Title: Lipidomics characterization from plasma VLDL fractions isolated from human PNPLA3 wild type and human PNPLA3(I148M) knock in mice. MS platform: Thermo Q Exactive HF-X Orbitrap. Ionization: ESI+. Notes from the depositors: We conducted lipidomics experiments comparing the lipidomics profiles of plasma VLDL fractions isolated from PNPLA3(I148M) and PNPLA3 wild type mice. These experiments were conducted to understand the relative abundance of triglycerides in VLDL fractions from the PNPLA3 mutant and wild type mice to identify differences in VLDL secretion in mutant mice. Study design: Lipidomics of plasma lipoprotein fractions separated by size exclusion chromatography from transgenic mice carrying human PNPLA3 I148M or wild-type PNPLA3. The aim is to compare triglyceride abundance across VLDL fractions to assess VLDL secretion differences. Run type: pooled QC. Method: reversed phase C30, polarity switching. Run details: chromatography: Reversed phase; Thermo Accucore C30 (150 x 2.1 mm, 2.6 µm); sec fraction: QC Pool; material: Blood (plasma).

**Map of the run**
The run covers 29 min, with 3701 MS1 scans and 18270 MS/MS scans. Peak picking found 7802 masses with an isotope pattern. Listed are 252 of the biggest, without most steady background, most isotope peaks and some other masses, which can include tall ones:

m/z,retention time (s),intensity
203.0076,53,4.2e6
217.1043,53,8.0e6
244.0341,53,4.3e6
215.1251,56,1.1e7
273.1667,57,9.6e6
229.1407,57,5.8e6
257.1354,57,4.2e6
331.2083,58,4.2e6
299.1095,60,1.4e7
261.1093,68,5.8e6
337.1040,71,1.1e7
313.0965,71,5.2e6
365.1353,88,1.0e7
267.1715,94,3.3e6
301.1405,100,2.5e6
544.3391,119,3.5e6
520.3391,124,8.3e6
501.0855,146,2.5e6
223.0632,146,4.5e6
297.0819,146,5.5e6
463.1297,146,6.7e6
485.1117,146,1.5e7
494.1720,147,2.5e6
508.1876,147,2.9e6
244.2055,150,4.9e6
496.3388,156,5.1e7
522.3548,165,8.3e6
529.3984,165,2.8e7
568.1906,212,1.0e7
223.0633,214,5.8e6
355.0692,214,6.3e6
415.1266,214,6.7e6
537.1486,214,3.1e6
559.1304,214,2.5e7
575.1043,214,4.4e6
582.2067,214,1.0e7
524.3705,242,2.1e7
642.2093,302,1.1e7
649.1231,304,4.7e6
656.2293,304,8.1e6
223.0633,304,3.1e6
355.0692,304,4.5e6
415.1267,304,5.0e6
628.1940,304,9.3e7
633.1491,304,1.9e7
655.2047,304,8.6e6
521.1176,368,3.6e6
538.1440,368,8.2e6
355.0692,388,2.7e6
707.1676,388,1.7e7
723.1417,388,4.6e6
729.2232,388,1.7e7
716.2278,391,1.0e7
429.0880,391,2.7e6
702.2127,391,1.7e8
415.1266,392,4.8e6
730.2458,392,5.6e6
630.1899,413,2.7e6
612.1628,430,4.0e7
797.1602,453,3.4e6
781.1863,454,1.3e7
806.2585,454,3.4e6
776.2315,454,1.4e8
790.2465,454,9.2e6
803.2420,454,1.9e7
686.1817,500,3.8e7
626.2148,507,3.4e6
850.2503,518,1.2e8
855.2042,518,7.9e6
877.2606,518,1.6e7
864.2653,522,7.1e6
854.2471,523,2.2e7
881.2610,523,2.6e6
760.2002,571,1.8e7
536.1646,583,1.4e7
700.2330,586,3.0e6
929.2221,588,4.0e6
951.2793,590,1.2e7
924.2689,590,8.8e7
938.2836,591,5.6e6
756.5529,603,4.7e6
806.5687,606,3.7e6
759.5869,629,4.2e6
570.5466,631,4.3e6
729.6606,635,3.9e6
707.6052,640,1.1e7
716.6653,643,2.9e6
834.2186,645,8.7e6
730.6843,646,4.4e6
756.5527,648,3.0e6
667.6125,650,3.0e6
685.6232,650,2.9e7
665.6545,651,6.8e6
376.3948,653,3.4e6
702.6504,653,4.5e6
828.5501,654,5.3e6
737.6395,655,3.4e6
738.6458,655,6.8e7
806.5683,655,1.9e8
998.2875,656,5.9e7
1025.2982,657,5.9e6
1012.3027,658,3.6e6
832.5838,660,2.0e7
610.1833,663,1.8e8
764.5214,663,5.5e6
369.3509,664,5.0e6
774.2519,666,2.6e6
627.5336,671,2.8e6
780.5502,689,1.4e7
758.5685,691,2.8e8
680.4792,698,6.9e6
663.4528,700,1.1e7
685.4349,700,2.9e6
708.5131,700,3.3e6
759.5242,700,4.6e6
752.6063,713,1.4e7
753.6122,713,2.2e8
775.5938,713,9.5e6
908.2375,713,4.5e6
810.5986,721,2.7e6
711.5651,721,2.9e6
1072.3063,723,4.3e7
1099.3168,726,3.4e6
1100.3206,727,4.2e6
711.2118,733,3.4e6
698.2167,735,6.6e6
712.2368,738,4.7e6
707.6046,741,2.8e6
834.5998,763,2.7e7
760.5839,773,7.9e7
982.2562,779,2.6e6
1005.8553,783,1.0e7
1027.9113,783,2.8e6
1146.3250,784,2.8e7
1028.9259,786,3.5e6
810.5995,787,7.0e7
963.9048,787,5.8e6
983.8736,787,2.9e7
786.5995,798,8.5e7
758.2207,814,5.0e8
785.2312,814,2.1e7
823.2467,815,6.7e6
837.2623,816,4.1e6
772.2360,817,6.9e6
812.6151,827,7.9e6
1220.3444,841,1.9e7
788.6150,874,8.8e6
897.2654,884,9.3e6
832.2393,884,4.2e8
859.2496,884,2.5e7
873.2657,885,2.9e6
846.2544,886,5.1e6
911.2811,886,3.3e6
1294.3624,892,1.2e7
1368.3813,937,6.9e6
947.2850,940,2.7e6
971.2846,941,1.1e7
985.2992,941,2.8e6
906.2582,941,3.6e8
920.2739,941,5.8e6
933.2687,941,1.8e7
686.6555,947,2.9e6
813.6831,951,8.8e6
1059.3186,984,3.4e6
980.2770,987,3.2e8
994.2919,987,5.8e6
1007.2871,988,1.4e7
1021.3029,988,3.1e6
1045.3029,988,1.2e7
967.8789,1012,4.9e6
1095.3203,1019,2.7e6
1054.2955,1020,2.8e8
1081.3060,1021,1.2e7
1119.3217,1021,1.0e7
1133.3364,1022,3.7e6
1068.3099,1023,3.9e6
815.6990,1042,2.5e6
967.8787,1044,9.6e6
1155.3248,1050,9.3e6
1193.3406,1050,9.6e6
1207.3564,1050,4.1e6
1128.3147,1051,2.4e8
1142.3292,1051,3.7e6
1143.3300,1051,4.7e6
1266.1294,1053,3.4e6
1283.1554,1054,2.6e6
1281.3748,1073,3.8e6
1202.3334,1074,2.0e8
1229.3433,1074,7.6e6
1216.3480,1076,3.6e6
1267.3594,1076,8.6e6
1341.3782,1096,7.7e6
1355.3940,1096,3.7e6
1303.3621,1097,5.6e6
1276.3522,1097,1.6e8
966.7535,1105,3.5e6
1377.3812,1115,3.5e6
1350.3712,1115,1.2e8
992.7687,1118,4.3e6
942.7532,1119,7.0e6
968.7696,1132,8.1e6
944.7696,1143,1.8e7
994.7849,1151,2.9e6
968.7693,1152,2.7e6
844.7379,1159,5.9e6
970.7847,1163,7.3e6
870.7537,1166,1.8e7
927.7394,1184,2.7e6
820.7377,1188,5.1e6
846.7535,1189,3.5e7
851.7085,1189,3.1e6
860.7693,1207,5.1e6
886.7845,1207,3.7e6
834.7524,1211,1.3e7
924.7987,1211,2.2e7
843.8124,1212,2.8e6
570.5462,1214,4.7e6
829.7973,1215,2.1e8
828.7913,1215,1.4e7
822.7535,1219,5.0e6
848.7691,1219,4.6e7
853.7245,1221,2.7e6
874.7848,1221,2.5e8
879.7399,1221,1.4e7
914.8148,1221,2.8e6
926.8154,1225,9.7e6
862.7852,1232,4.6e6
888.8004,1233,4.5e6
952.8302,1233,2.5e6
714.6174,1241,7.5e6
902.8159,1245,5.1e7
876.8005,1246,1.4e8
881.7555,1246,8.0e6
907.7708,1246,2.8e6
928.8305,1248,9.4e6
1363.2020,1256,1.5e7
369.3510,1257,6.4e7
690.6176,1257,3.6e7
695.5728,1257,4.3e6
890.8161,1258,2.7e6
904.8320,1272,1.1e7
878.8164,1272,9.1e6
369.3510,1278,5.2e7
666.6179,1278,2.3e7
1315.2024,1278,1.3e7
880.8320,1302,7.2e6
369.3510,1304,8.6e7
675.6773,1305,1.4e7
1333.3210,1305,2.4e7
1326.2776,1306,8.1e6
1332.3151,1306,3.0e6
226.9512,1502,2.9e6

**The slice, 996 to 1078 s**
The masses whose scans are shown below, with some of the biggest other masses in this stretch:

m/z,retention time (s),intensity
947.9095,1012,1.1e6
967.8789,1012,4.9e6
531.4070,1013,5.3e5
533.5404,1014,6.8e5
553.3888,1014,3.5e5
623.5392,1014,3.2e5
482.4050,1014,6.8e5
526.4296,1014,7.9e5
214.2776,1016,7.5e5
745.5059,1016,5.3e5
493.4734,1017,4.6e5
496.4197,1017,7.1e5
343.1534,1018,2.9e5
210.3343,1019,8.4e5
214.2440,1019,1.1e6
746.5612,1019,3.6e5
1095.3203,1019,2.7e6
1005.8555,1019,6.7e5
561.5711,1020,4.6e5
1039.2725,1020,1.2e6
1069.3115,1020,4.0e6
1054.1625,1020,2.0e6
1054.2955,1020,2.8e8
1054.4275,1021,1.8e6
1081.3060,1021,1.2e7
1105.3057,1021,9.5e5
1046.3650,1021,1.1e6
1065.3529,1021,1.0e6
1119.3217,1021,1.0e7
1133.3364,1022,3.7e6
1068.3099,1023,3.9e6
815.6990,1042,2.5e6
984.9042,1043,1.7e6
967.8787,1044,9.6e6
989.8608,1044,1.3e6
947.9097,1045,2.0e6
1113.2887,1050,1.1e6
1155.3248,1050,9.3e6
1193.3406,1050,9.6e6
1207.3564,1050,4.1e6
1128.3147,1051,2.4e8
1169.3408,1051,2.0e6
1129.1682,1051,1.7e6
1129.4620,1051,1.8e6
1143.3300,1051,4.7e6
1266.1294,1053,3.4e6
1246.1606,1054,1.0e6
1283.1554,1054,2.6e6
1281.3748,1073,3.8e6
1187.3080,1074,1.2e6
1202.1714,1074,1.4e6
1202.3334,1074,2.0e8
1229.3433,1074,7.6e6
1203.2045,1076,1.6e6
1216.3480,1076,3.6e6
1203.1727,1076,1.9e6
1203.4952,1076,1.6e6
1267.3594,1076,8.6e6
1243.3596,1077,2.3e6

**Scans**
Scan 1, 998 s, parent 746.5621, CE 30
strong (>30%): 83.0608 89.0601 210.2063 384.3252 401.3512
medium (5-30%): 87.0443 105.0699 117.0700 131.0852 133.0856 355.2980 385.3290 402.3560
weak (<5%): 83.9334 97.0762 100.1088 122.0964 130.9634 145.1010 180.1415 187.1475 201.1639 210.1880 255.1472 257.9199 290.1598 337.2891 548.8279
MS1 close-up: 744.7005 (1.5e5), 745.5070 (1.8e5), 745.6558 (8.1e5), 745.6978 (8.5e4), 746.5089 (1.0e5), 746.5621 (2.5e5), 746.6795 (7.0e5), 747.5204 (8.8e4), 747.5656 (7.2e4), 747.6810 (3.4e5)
Low-mass fragments fit 133.0856 C6H13O3+, 131.0852 C10H11+, 117.0700 C9H9+, 105.0699 C8H9+, 89.0601 C4H9O2+, 87.0443 C4H7O2+, 83.0608 C4H7N2+. Possible markers: 133.0856 (polyethylene glycol unit), 89.0601 (polyethylene glycol unit). Formula: undetermined. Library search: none. The spectrum may be mixed.

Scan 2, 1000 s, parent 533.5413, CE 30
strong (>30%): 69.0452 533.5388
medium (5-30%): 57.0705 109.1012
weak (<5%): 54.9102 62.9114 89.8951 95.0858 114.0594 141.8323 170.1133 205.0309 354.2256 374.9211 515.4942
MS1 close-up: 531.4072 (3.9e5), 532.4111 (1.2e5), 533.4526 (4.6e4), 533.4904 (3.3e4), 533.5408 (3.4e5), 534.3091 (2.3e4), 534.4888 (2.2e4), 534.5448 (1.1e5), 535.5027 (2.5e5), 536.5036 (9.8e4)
Low-mass fragments fit 109.1012 C8H13+, 95.0858 C7H11+, 69.0452 C3H5N2+. Ranked ion formulas (unconfirmed): C35H69N2O+, score 0.10. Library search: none.

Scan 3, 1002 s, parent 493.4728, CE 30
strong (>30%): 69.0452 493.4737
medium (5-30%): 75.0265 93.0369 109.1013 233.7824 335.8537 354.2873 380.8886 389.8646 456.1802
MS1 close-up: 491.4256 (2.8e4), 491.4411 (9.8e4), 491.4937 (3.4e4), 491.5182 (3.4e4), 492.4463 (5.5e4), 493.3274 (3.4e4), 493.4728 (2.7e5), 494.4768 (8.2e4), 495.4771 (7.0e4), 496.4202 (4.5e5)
Low-mass fragments fit 109.1013 C8H13+, 69.0452 C3H5N2+. Formula: undetermined. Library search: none.

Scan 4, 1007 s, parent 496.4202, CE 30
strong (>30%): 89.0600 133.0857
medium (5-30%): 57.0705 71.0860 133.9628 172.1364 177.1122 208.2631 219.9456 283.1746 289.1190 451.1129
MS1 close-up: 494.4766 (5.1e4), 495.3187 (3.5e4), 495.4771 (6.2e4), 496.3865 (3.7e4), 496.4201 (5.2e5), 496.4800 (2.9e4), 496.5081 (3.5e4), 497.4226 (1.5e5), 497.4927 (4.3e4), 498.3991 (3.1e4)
Tentatively 3,6,9,12,15,18-Hexaoxadotriacontan-1-ol, CCCCCCCCCCCCCCOCCOCCOCCOCCOCCOCCO or a related isomer (C26H54O7, [M+NH4]+). Class: Organooxygen compounds.
Peak formulas, by exact mass:
  283.1746 = C12H27O7+
  71.0860 = C5H11+
  57.0705 = C4H9+
Ranked candidates for C26H54O7 [M+NH4]+:
  3,6,9,12,15,18-Hexaoxadotriacontan-1-ol, CCCCCCCCCCCCCCOCCOCCOCCOCCOCCOCCO (0.34)
  not listed (0.66)

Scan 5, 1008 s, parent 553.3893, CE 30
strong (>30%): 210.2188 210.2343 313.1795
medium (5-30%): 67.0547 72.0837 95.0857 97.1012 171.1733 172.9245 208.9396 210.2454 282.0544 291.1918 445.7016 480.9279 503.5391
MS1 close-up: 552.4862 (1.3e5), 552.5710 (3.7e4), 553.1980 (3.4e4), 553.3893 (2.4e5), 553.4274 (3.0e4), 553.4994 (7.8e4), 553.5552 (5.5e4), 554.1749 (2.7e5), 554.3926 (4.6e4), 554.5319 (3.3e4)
The ion is C30H58NaO5S+. Another ion of the same compound would help confirm this. Some main peaks are unassigned, so the spectrum may be mixed.

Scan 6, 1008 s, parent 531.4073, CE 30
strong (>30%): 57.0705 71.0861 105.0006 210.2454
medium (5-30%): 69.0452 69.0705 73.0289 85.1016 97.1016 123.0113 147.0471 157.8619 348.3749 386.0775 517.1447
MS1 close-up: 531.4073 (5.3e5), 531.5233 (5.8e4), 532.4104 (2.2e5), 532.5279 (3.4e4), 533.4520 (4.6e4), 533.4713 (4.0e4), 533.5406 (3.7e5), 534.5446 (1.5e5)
The ion is C30H59O5S+. Class: Carboxylic acids and derivatives.
Peak formulas, by exact mass:
  147.0471 = C6H11O2S+
  123.0113 = C3H7O3S+
  105.0006 = C3H5O2S+
  97.1016 = C7H13+
  85.1016 = C6H13+
  73.0289 = C3H5O2+
  71.0861 = C5H11+
  69.0705 = C5H9+
  57.0705 = C4H9+

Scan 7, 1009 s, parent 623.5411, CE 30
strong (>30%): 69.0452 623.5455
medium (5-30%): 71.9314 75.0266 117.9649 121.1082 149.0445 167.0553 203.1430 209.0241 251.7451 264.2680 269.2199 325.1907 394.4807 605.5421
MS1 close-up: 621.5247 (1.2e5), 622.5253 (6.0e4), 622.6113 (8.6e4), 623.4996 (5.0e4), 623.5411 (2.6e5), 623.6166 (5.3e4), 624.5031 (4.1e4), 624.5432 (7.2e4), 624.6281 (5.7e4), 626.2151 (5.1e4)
Low-mass fragments fit 149.0445 C5H9O5+, 69.0452 C3H5N2+. Formula: undetermined. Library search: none.

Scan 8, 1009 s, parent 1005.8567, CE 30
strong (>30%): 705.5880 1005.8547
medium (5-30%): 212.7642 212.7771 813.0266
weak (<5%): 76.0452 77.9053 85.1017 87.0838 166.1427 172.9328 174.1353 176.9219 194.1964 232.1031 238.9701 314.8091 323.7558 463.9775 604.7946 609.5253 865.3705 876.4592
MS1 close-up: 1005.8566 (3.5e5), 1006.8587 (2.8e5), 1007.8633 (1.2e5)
Low-mass fragments fit 174.1353 C6H16N5O+, 85.1017 C6H13+. Formula: undetermined. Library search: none.

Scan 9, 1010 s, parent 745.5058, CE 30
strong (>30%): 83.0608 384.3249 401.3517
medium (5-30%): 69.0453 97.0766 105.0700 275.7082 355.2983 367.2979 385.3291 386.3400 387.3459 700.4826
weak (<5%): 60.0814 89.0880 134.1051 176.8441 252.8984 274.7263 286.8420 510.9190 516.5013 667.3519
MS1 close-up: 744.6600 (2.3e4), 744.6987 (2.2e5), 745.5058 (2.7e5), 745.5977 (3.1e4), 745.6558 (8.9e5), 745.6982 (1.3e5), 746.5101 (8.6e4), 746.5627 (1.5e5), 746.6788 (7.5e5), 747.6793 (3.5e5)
Low-mass fragments fit 105.0700 C8H9+, 97.0766 C5H9N2+, 83.0608 C4H7N2+, 69.0453 C3H5N2+. Formula: undetermined. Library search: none. The spectrum may be mixed.

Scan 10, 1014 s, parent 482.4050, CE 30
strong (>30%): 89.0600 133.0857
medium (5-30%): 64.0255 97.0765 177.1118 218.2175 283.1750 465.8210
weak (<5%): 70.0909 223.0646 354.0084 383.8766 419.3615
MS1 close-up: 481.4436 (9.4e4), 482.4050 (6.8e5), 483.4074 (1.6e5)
Likely formula C25H52O7 ([M+NH4]+, ion C25H56NO7+).
Peak formulas, by exact mass:
  283.1750 = C12H27O7+ (loss of C13H29N)
Ranked candidates for C25H52O7 [M+NH4]+:
  CCCCCCCCCCCCCOCCOCCOCCOCCOCCOCCO (0.28)
  CCCCCCCCCCCC(C)OCCOCCOCCOCCOCCOCCO (in silico) (0.06)
  not listed (0.66)

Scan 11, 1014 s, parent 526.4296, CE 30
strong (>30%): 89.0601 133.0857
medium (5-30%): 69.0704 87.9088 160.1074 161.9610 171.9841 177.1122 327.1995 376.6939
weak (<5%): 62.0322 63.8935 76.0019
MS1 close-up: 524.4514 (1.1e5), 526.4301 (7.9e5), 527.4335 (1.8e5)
Likely formula C27H56O8 ([M+NH4]+, ion C27H60NO8+).
Peak formulas, by exact mass:
  69.0704 = C5H9+
Ranked candidates for C27H56O8 [M+NH4]+:
  CCCCCCCCCCCCCOCCOCCOCCOCCOCCOCCOCCO (0.19)
  CCCCCCCCCCCC(C)OCCOCCOCCOCCOCCOCCOCCO (in silico) (0.10)
  not listed (0.71)

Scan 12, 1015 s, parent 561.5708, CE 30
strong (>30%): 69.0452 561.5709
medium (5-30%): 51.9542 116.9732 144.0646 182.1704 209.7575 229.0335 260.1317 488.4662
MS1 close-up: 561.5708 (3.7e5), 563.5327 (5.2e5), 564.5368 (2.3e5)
Low-mass fragments fit 69.0452 C3H5N2+. Ranked ion formulas (unconfirmed): C37H73N2O+, score 0.29. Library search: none.

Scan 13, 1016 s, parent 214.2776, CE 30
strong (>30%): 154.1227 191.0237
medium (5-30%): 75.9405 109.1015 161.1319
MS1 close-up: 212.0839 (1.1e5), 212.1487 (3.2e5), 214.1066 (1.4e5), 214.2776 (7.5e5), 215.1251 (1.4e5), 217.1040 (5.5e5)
Formula: undetermined. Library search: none.

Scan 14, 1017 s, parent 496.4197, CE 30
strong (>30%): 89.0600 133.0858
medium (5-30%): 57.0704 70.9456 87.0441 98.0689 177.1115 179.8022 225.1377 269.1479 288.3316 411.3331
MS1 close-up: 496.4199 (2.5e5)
Tentatively 3,6,9,12,15,18-Hexaoxadotriacontan-1-ol, CCCCCCCCCCCCCCOCCOCCOCCOCCOCCOCCO or a related isomer (C26H54O7, [M+NH4]+).
Peak formulas, by exact mass:
  87.0441 = C4H7O2+
  57.0704 = C4H9+
Ranked candidates for C26H54O7 [M+NH4]+:
  3,6,9,12,15,18-Hexaoxadotriacontan-1-ol, CCCCCCCCCCCCCCOCCOCCOCCOCCOCCOCCO (0.28)
  not listed (0.72)

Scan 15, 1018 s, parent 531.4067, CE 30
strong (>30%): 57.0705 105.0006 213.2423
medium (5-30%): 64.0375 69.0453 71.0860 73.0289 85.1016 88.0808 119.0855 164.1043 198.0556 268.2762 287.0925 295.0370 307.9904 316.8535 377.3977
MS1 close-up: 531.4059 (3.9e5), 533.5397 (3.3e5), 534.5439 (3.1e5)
Ion formula probably C30H59O5S+.
Peak formulas, by exact mass:
  119.0855 = C9H11+
  105.0006 = C3H5O2S+
  85.1016 = C6H13+
  73.0289 = C3H5O2+
  71.0860 = C5H11+
  57.0705 = C4H9+
Ranked candidates for C30H58O5S [M+H]+:
  Didodecyl 3,3'-sulphinylbispropionate, CCCCCCCCCCCCOC(=O)CC[S+]([O-])CCC(=O)OCCCCCCCCCCCC (0.14)
  CCCCCCCCCCCCOC(=O)CCSCCC(=O)OCCCCCCCCCCCCO (in silico) (0.03)
  not listed (0.83)

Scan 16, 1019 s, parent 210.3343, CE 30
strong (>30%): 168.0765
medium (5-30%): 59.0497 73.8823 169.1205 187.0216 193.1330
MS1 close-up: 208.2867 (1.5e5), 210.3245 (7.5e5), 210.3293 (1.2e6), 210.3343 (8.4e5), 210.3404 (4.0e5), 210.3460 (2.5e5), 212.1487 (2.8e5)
Formula: undetermined. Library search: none. The spectrum may be mixed.

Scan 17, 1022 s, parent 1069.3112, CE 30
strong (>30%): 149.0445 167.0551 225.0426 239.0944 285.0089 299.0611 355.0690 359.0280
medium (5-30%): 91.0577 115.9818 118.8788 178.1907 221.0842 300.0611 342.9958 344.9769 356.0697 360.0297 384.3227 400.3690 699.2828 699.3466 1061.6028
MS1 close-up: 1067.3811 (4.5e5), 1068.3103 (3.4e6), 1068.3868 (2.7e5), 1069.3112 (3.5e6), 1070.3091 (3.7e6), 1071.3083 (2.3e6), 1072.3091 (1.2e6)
Reads as siloxane background ion.

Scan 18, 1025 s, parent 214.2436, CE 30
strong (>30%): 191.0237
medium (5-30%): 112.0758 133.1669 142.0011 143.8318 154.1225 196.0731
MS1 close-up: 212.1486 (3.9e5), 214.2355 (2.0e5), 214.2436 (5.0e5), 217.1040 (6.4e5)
Formula: undetermined. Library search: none.

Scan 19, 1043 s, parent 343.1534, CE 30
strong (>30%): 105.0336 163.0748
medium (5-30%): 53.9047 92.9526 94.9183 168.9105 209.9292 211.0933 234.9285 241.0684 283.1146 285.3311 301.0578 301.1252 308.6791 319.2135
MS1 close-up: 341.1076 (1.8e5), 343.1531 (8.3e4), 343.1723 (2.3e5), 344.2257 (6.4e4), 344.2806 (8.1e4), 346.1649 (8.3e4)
Tentatively Di(propylene glycol) dibenzoate, CC(COCC(C)OC(=O)c1ccccc1)OC(=O)c1ccccc1 (C20H22O5, [M+H]+). Some main peaks are unassigned, so the spectrum may be mixed. The spectrum may be mixed.

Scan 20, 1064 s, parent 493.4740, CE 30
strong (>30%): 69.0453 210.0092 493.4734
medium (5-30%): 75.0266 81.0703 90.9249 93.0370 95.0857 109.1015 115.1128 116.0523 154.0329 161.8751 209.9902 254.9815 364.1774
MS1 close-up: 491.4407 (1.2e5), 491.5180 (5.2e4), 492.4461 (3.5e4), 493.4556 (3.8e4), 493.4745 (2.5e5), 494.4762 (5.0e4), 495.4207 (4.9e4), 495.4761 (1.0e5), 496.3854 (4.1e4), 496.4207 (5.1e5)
Low-mass fragments fit 109.1015 C8H13+, 95.0857 C7H11+, 81.0703 C6H9+, 69.0453 C3H5N2+. Formula: undetermined. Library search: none.

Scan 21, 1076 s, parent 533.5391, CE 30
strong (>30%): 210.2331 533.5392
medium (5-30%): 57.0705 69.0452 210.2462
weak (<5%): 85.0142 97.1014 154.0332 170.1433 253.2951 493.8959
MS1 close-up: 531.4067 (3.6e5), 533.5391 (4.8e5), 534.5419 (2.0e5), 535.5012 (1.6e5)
Low-mass fragments fit 97.1014 C7H13+, 69.0452 C3H5N2+. Formula: undetermined. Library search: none.

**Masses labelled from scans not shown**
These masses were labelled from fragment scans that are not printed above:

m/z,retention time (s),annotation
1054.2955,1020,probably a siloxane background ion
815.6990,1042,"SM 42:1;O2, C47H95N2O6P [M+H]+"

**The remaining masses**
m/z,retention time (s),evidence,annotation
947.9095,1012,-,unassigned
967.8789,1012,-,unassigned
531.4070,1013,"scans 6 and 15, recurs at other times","C30H59O5S+ (perhaps background, or a peak's tail)"
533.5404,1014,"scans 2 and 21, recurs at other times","unassigned (perhaps background, or a peak's tail)"
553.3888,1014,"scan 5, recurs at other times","probably C30H58NaO5S+ (the spectrum may be mixed) (perhaps background, or a peak's tail)"
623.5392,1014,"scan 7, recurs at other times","unassigned (perhaps background, or a peak's tail)"
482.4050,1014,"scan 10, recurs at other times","probably C25H52O7 [M+NH4]+ (perhaps background, or a peak's tail)"
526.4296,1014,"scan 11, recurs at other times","probably C27H56O8 [M+NH4]+ (perhaps background, or a peak's tail)"
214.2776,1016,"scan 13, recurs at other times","unassigned (perhaps background, or a peak's tail)"
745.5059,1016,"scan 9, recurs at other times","unassigned (perhaps background, or a peak's tail)"
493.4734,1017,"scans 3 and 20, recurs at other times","unassigned (perhaps background, or a peak's tail)"
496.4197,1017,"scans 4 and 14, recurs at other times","tentatively 3,6,9,12,15,18-Hexaoxadotriacontan-1-ol or an isomer, C26H54O7 [M+NH4]+, usually a lab contaminant (perhaps background, or a peak's tail)"
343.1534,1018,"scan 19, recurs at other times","tentatively Di(propylene glycol) dibenzoate, C20H22O5 [M+H]+ (the spectrum may be mixed), usually a lab contaminant (perhaps background, or a peak's tail)"
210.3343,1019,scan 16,unassigned
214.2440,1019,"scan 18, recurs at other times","unassigned (perhaps background, or a peak's tail)"
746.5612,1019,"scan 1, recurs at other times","unassigned (perhaps background, or a peak's tail)"
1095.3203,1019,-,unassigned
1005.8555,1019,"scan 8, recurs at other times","unassigned (perhaps background, or a peak's tail)"
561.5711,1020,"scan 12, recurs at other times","unassigned (perhaps background, or a peak's tail)"
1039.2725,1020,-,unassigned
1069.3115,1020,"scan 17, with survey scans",probably an isotope peak of 1068.3099
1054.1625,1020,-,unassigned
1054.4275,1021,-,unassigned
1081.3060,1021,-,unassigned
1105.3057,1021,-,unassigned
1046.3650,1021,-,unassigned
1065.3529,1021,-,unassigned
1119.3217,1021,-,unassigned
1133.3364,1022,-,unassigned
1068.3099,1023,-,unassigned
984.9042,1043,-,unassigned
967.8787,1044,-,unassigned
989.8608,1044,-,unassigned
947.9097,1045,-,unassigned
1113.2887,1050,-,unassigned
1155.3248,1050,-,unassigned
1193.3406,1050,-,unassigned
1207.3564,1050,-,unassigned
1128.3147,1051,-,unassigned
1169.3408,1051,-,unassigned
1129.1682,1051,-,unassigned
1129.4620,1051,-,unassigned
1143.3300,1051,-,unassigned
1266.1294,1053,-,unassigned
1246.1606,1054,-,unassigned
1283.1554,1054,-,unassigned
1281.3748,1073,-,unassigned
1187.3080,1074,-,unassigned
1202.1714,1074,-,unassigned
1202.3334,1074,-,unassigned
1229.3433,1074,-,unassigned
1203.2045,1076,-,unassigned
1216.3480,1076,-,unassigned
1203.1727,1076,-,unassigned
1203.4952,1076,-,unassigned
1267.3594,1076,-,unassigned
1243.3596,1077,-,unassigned